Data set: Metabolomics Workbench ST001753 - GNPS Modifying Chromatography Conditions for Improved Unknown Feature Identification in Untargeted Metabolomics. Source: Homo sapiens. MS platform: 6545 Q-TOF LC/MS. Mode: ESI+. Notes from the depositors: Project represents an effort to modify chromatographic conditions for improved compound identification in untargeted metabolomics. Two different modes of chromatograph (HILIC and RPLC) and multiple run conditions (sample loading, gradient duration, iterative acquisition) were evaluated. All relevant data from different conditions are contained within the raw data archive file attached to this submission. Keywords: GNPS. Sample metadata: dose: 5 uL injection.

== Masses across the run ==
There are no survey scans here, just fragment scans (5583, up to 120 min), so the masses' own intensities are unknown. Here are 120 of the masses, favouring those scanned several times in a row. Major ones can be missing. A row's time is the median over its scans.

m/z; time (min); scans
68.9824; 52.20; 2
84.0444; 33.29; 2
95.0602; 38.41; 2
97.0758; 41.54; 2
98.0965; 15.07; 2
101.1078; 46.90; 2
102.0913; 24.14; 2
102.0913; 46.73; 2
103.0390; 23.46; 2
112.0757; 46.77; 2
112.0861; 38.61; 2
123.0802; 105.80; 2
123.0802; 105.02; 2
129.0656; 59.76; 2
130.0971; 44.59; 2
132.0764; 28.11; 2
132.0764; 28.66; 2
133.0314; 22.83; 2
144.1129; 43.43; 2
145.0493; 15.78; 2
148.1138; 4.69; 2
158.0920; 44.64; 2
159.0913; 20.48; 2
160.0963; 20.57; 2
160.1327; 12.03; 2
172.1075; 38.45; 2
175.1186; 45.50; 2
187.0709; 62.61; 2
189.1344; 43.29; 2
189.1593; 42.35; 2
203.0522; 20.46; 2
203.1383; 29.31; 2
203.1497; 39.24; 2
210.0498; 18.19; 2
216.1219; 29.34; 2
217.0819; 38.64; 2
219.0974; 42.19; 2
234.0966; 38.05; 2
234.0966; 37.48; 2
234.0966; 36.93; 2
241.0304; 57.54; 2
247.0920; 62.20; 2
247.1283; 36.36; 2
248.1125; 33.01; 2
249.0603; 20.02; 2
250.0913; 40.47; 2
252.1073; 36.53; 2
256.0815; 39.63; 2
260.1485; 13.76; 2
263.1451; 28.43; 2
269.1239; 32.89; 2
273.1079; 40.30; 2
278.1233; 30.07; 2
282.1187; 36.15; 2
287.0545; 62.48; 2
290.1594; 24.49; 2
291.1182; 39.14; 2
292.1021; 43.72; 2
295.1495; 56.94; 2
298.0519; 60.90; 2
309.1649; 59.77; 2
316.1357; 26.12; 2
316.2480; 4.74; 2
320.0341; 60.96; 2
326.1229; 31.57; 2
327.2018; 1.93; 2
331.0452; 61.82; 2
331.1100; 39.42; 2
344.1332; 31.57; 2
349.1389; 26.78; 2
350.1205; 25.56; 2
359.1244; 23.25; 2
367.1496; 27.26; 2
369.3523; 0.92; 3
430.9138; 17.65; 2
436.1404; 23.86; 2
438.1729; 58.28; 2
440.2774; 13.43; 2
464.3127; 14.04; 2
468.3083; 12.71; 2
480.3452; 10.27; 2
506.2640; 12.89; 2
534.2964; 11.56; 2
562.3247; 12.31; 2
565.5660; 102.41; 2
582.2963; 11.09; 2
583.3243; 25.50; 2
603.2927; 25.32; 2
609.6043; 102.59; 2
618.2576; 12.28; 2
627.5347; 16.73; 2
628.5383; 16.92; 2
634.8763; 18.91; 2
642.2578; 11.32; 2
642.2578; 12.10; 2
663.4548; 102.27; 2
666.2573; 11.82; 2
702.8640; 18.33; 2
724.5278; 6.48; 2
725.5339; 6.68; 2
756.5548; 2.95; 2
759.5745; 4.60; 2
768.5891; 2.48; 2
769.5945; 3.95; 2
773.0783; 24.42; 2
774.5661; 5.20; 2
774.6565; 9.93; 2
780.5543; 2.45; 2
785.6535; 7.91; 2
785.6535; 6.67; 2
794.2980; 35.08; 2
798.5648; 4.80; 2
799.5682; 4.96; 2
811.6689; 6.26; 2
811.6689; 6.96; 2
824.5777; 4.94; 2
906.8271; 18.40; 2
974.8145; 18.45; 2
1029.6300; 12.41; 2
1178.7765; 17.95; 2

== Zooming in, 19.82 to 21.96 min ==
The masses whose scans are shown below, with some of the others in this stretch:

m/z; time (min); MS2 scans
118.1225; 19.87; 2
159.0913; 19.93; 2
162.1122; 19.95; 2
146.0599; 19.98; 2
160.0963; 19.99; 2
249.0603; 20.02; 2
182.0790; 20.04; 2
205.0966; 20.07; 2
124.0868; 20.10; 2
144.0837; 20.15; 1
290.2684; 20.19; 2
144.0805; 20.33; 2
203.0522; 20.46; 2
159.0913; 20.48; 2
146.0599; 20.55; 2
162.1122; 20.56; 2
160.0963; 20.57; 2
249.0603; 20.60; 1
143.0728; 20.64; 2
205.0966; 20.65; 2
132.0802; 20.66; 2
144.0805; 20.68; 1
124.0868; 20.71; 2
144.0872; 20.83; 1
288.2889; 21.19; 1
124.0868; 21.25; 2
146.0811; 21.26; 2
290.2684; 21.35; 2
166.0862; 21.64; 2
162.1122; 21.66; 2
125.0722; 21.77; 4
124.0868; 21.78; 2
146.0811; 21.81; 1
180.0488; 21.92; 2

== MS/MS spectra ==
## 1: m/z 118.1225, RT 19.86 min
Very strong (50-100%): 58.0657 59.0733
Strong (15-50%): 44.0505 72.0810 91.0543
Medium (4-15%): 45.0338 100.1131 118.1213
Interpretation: Likely N,N-Diethylethanolamine, CCN(CC)CCO (C6H15NO, [M+H]+). Likely class: Organonitrogen compounds.
Ranked candidates for C6H15NO [M+H]+: N,N-Diethylethanolamine, CCN(CC)CCO 0.80; other 0.20
Peaks: m/z 45.0338 C2H5O+ (C4H11N lost); m/z 58.0657 C3H8N+ (C3H8O lost); m/z 72.0810 C4H10N+ (C2H6O lost); m/z 118.1213 precursor

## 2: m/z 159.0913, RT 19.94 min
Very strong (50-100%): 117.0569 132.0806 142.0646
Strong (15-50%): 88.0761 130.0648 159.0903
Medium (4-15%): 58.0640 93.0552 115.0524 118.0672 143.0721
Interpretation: C10H11N2+; most likely C10H10N2 as [M+H]+. No structure assigned.
Ranked candidates for C10H10N2 [M+H]+: 1,2,3,4-tetrahydropyrrolo[2,3-b]indole, c1ccc2c3c([nH]c2c1)NCC3 0.14; other 0.86
Peaks: m/z 117.0569 C8H7N+•; m/z 130.0648 C9H8N+ (CH3N lost); m/z 132.0806 C9H10N+ (HCN lost); m/z 142.0646 C10H8N+ (NH3 lost); m/z 159.0903 precursor

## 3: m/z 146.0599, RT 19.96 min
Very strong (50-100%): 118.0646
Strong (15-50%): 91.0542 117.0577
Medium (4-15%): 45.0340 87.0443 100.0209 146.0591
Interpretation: The ion is C9H8NO+.
Peaks: m/z 91.0542 C7H7+ (C2HNO lost); m/z 117.0577 C8H7N+•; m/z 118.0646 C8H8N+ (CO lost); m/z 146.0591 precursor

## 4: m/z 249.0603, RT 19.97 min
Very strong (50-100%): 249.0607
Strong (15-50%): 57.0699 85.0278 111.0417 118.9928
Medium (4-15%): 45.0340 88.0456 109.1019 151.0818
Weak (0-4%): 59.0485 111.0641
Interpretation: By mass alone: 85.0278 C4H5O2+, 59.0485 C3H7O+, 57.0699 C4H9+, 45.0340 C2H5O+.

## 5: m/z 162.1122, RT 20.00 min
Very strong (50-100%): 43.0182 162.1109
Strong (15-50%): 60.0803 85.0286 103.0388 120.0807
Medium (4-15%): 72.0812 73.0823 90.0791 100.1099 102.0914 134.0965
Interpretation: The ion is C7H16NO3+.
Peaks: m/z 43.0182 C2H3O+ (C5H13NO2 lost); m/z 60.0803 C3H10N+ (C4H6O3 lost); m/z 72.0812 C4H10N+ (C3H6O3 lost); m/z 85.0286 C4H5O2+; m/z 102.0914 C5H12NO+ (C2H4O2 lost); m/z 103.0388 C4H7O3+ (C3H9N lost); m/z 162.1109 precursor

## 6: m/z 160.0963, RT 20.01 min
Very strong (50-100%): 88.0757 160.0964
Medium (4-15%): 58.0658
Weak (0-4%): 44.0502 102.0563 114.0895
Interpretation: Likely Betonicine, C[N+]1(C)CC(O)CC1C(=O)[O-] (C7H13NO3, [M+H]+).
Ranked candidates: Betonicine, C[N+]1(C)CC(O)CC1C(=O)[O-] as [M+H]+ 0.84; 4-methyl-1,4-oxazepane-6-carboxylic acid, CN1CCOCC(C(=O)O)C1 as [M+H]+ 0.05; 4-hydroxy-1,1-dimethyl-3-pyrrolidin-1-iumcarboxylic acid, C[N+]1(C)CC(O)C(C(=O)O)C1 as [M]+ 0.04; other 0.07
Peaks: m/z 44.0502 C2H6N+ (C5H8O3 lost); m/z 58.0658 C3H8N+ dimethyliminium; m/z 88.0757 C4H10NO+ (C3H4O2 lost); m/z 160.0964 precursor

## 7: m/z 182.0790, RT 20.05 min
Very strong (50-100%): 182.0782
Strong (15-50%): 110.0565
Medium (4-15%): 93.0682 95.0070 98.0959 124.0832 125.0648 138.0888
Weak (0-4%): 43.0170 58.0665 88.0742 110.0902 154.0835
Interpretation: Appears at about the same time as scan 6, and together they fit one molecule, C7H13NO3, as [M+H]+ there and [M+Na]+ here. That would make the ion C7H13NNaO3+.

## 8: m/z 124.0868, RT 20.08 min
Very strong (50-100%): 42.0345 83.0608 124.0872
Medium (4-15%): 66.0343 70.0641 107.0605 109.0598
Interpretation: The ion is C6H10N3+.
Peaks: m/z 42.0345 C2H4N+ (C4H6N2 lost); m/z 66.0343 C4H4N+ (C2H6N2 lost); m/z 70.0641 C4H8N+ (C2H2N2 lost); m/z 83.0608 C4H7N2+ (C2H3N lost); m/z 107.0605 C6H7N2+ (NH3 lost); m/z 124.0872 precursor

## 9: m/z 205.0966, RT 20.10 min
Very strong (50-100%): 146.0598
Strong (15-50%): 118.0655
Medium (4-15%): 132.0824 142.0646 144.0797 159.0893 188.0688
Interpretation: [M+H]+, C11H12N2O2, NC(Cc1c[nH]c2ccccc12)C(=O)O, Tryptophan [level 2]. Belongs to Organoheterocyclic compounds / Indoles and derivatives.
Peaks: m/z 118.0655 C8H8N+ (piece *c1c[nH]c2ccccc12); m/z 142.0646 C10H8N+ (CH5NO2 lost); m/z 144.0797 C10H10N+ (CH3NO2 lost); m/z 146.0598 C9H8NO+ (C2H5NO lost)

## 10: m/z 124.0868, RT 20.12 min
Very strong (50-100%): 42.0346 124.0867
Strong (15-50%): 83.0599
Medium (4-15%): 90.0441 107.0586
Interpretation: C6H10N3+; most likely C6H9N3 as [M+H]+. No structure assigned.
Ranked candidates for C6H9N3 [M+H]+: 2,4,6-trimethyl-1,3,5-triazine, Cc1nc(C)nc(C)n1 0.11; Cyanomethine, Cc1cc(N)nc(C)n1 0.09; 2,5-dimethylpyrimidin-4-amine, Cc1ncc(C)c(N)n1 0.03; other 0.77
Peaks: m/z 42.0346 C2H4N+ (C4H6N2 lost); m/z 83.0599 C4H7N2+ (C2H3N lost); m/z 124.0867 precursor

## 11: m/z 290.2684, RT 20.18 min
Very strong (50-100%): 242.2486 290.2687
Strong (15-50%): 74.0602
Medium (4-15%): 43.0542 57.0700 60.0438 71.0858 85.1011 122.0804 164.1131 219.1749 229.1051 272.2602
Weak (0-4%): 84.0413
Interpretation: C16H36NO3+; most likely C16H35NO3 as [M+H]+. No structure assigned.
Ranked candidates for C16H35NO3 [M+H]+: N,N-bis(2-hydroxyethyl)dodecan-1-amine oxide, CCCCCCCCCCCC[N+]([O-])(CCO)CCO 0.38; other 0.62
Peaks: m/z 43.0542 C3H7+; m/z 57.0700 C4H9+; m/z 60.0438 C2H6NO+; m/z 71.0858 C5H11+; m/z 74.0602 C3H8NO+; m/z 85.1011 C6H13+; m/z 122.0804 C4H12NO3+ (C12H24 lost); m/z 242.2486 C15H32NO+ (CH4O2 lost); m/z 290.2687 precursor

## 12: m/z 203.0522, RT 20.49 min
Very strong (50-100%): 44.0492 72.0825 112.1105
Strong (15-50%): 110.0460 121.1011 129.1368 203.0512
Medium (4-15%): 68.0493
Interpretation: By mass alone: 68.0493 C4H6N+, 44.0492 C2H6N+.

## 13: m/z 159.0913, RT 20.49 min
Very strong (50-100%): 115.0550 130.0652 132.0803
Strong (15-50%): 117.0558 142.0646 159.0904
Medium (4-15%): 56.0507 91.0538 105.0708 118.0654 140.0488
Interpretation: C10H11N2+; most likely C10H10N2 as [M+H]+. No structure assigned. Likely class: Indoles and derivatives.
Ranked candidates for C10H10N2 [M+H]+: 1,2,3,4-tetrahydropyrrolo[2,3-b]indole, c1ccc2c3c([nH]c2c1)NCC3 0.39; 3-(aziridin-2-yl)-1H-indole, c1ccc2c(C3CN3)c[nH]c2c1 0.10; 2-(1H-indol-3-yl)ethanimine, N=CCc1c[nH]c2ccccc12 0.06; other 0.45
Peaks: m/z 91.0538 C7H7+ (C3H4N2 lost); m/z 115.0550 C9H7+ (CH4N2 lost); m/z 118.0654 C8H8N+ (C2H3N lost); m/z 130.0652 C9H8N+ (CH3N lost); m/z 132.0803 C9H10N+ (HCN lost); m/z 142.0646 C10H8N+ (NH3 lost); m/z 159.0904 precursor

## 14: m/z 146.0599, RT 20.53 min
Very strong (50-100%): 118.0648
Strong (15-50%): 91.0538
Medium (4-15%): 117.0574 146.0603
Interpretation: The ion is C9H8NO+.
Peaks: m/z 91.0538 C7H7+ (C2HNO lost); m/z 117.0574 C8H7N+•; m/z 118.0648 C8H8N+ (CO lost); m/z 146.0603 precursor

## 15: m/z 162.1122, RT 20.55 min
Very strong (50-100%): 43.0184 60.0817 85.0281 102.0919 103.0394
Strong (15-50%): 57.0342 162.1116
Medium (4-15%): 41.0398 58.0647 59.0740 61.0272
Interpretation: The ion is C7H16NO3+. Likely class: Organonitrogen compounds.
Peaks: m/z 43.0184 C2H3O+ (C5H13NO2 lost); m/z 57.0342 C3H5O+ (C4H11NO2 lost); m/z 58.0647 C3H8N+ (C4H8O3 lost); m/z 60.0817 C3H10N+ (C4H6O3 lost); m/z 85.0281 C4H5O2+; m/z 102.0919 C5H12NO+ (C2H4O2 lost); m/z 103.0394 C4H7O3+ (C3H9N lost); m/z 162.1116 precursor

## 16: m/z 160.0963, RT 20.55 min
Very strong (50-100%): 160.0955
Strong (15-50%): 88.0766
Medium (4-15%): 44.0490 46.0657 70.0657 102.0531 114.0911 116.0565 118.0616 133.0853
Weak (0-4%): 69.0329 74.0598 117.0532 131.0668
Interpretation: The ion is C7H14NO3+.

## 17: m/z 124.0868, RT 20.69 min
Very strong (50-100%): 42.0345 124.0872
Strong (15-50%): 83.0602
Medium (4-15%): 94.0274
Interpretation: The ion is C6H10N3+.
Peaks: m/z 42.0345 C2H4N+ (C4H6N2 lost); m/z 83.0602 C4H7N2+ (C2H3N lost); m/z 124.0872 precursor

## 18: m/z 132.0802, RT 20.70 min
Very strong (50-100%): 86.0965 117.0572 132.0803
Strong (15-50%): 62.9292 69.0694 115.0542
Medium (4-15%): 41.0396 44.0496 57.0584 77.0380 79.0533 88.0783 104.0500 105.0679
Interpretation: The ion is C9H10N+. Likely class: Indoles and derivatives.
Peaks: m/z 44.0496 C2H6N+ (C7H4 lost); m/z 77.0380 C6H5+ (C3H5N lost); m/z 79.0533 C6H7+ (C3H3N lost); m/z 104.0500 C7H6N+ (C2H4 lost); m/z 115.0542 C9H7+ (NH3 lost); m/z 117.0572 C8H7N+•; m/z 132.0803 precursor

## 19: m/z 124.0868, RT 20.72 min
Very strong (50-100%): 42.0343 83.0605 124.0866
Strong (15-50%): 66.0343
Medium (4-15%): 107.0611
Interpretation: The ion is C6H10N3+.
Peaks: m/z 42.0343 C2H4N+ (C4H6N2 lost); m/z 66.0343 C4H4N+ (C2H6N2 lost); m/z 83.0605 C4H7N2+ (C2H3N lost); m/z 107.0611 C6H7N2+ (NH3 lost); m/z 124.0866 precursor

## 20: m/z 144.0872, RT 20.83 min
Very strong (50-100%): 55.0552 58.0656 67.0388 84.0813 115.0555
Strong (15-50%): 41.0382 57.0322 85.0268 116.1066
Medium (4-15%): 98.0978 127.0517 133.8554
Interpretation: Not annotated.

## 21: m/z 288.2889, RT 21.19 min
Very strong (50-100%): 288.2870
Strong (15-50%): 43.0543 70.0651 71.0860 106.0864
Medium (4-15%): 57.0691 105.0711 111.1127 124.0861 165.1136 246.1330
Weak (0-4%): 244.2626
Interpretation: Ranked ion formulas (unconfirmed): C17H38NO2+, score 0.75. If C17H38NO2+: assigned ions: 244.2626 C15H34NO+, 106.0864 C4H12NO2+, 71.0860 C5H11+, 70.0651 C4H8N+, 57.0691 C4H9+, 43.0543 C3H7+.

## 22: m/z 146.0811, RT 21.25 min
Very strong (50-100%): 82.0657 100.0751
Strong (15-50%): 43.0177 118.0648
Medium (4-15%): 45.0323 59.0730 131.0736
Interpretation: C6H12NO3+; most likely C6H11NO3 as [M+H]+. No structure assigned. Likely class: Carboxylic acids and derivatives.
Peaks: m/z 43.0177 C2H3O+ (C4H9NO2 lost); m/z 82.0657 C5H8N+ (CH2O2 + H2O lost); m/z 100.0751 C5H10NO+ (CH2O2 lost)

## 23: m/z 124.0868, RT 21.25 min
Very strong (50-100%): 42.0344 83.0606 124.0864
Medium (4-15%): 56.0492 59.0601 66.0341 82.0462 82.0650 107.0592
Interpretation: The ion is C6H10N3+.
Peaks: m/z 42.0344 C2H4N+ (C4H6N2 lost); m/z 56.0492 C3H6N+ (C3H4N2 lost); m/z 59.0601 C2H7N2+ (C4H3N lost); m/z 66.0341 C4H4N+ (C2H6N2 lost); m/z 82.0650 C5H8N+ (CH2N2 lost); m/z 83.0606 C4H7N2+ (C2H3N lost); m/z 124.0864 precursor

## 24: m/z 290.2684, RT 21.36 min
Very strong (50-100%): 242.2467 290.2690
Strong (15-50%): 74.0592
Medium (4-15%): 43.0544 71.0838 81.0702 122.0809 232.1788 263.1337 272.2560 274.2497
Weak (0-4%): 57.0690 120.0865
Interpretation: C16H36NO3+; most likely C16H35NO3 as [M+H]+. No structure assigned.
Ranked candidates for C16H35NO3 [M+H]+: N,N-bis(2-hydroxyethyl)dodecan-1-amine oxide, CCCCCCCCCCCC[N+]([O-])(CCO)CCO 0.38; other 0.62
Peaks: m/z 43.0544 C3H7+; m/z 57.0690 C4H9+; m/z 74.0592 C3H8NO+; m/z 81.0702 C6H9+; m/z 122.0809 C4H12NO3+ (C12H24 lost); m/z 242.2467 C15H32NO+ (CH4O2 lost); m/z 290.2690 precursor

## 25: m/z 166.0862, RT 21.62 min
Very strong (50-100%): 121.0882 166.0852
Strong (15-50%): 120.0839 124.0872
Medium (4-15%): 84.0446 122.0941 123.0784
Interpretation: C9H12NO2+; most likely C9H11NO2 as [M+H]+. No structure assigned.
Peaks: m/z 84.0446 C4H6NO+ (C5H6O lost); m/z 121.0882 C8H11N+•; m/z 166.0852 precursor

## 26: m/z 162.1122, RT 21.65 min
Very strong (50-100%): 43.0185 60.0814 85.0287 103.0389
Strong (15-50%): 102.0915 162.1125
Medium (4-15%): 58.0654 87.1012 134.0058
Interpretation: The ion is C7H16NO3+.
Peaks: m/z 43.0185 C2H3O+ (C5H13NO2 lost); m/z 58.0654 C3H8N+ (C4H8O3 lost); m/z 60.0814 C3H10N+ (C4H6O3 lost); m/z 85.0287 C4H5O2+; m/z 102.0915 C5H12NO+ (C2H4O2 lost); m/z 103.0389 C4H7O3+ (C3H9N lost); m/z 162.1125 precursor

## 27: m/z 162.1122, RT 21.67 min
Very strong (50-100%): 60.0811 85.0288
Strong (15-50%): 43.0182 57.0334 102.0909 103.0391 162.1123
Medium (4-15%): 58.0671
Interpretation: The ion is C7H16NO3+. Likely class: Organonitrogen compounds.
Peaks: m/z 43.0182 C2H3O+ (C5H13NO2 lost); m/z 57.0334 C3H5O+ (C4H11NO2 lost); m/z 60.0811 C3H10N+ (C4H6O3 lost); m/z 85.0288 C4H5O2+; m/z 102.0909 C5H12NO+ (C2H4O2 lost); m/z 103.0391 C4H7O3+ (C3H9N lost); m/z 162.1123 precursor

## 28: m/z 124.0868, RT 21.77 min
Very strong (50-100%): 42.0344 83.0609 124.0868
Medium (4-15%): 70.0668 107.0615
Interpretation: The ion is C6H10N3+.
Peaks: m/z 42.0344 C2H4N+ (C4H6N2 lost); m/z 83.0609 C4H7N2+ (C2H3N lost); m/z 124.0868 precursor

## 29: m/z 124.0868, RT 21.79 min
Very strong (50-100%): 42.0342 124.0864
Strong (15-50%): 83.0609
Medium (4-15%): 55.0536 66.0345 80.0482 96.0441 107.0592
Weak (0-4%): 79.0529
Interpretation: The ion is C6H10N3+.
Peaks: m/z 42.0342 C2H4N+ (C4H6N2 lost); m/z 55.0536 C4H7+ (C2H3N3 lost); m/z 66.0345 C4H4N+ (C2H6N2 lost); m/z 83.0609 C4H7N2+ (C2H3N lost); m/z 124.0864 precursor

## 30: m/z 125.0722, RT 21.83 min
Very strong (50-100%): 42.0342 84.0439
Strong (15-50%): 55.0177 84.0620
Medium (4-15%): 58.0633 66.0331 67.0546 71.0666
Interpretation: The ion is C6H9N2O+.
Peaks: m/z 42.0342 C2H4N+ (C4H5NO lost); m/z 55.0177 C3H3O+ (C3H6N2 lost); m/z 66.0331 C4H4N+ (C2H5NO lost); m/z 67.0546 C5H7+ (CH2N2O lost); m/z 84.0439 C4H6NO+ (C2H3N lost)

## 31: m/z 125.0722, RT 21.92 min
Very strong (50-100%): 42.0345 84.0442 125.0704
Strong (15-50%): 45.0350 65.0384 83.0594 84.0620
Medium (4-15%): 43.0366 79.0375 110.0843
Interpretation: The ion is C6H9N2O+.
Peaks: m/z 42.0345 C2H4N+ (C4H5NO lost); m/z 65.0384 C5H5+ (CH4N2O lost); m/z 83.0594 C4H7N2+ (C2H2O lost); m/z 84.0442 C4H6NO+ (C2H3N lost); m/z 125.0704 precursor

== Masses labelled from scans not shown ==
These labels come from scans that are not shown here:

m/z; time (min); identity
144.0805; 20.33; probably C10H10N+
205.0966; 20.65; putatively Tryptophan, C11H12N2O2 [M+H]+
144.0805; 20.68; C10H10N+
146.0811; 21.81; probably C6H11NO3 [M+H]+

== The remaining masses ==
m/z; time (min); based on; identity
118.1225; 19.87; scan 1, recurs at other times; likely N,N-Diethylethanolamine, C6H15NO [M+H]+, usually a lab contaminant (perhaps background, or a peak's tail)
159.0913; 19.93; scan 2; probably C10H10N2 [M+H]+
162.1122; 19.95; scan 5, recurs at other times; C7H16NO3+ (perhaps background, or a peak's tail)
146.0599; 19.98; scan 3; C9H8NO+
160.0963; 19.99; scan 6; likely Betonicine, C7H13NO3 [M+H]+
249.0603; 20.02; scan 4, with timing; probably [M+2Na-H]+ of the molecule that gives 205.0966 (putatively Tryptophan)
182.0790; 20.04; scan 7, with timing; probably [M+Na]+ of the molecule that gives 160.0963 (likely Betonicine)
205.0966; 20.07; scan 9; putatively Tryptophan, C11H12N2O2 [M+H]+
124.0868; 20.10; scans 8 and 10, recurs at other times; probably C6H9N3 [M+H]+ (perhaps background, or a peak's tail)
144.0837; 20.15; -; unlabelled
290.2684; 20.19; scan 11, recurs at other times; probably C16H35NO3 [M+H]+ (perhaps background, or a peak's tail)
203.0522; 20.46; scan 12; unlabelled
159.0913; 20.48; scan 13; probably C10H10N2 [M+H]+
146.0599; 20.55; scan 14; C9H8NO+
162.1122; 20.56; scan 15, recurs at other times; C7H16NO3+ (perhaps background, or a peak's tail)
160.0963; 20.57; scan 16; probably C7H14NO3+
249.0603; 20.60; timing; probably [M+2Na-H]+ of the molecule that gives 205.0966 (putatively Tryptophan)
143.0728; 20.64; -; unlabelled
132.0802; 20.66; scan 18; C9H10N+
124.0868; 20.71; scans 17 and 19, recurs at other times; C6H10N3+ (perhaps background, or a peak's tail)
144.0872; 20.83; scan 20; unlabelled
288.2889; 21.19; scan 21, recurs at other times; unlabelled (perhaps background, or a peak's tail)
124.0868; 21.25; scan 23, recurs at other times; C6H10N3+ (perhaps background, or a peak's tail)
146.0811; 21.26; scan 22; probably C6H11NO3 [M+H]+
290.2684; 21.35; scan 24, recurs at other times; probably C16H35NO3 [M+H]+ (perhaps background, or a peak's tail)
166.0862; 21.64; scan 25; probably C9H11NO2 [M+H]+
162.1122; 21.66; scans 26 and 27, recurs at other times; C7H16NO3+ (perhaps background, or a peak's tail)
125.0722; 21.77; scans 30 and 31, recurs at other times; C6H9N2O+ (perhaps background, or a peak's tail)
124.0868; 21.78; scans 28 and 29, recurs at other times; C6H10N3+ (perhaps background, or a peak's tail)
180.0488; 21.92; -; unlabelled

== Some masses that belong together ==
- At 19.99 min, 2 masses probably come from one molecule, likely Betonicine (C7H13NO3): 160.0963 [M+H]+ and 182.0790 [M+Na]+.
- At 20.07 min, 2 masses probably come from one molecule, putatively Tryptophan (C11H12N2O2): 205.0966 [M+H]+ and 249.0603 [M+2Na-H]+.
- At 20.65 min, 2 masses probably come from one molecule, putatively Tryptophan (C11H12N2O2): 205.0966 [M+H]+ and 249.0603 [M+2Na-H]+.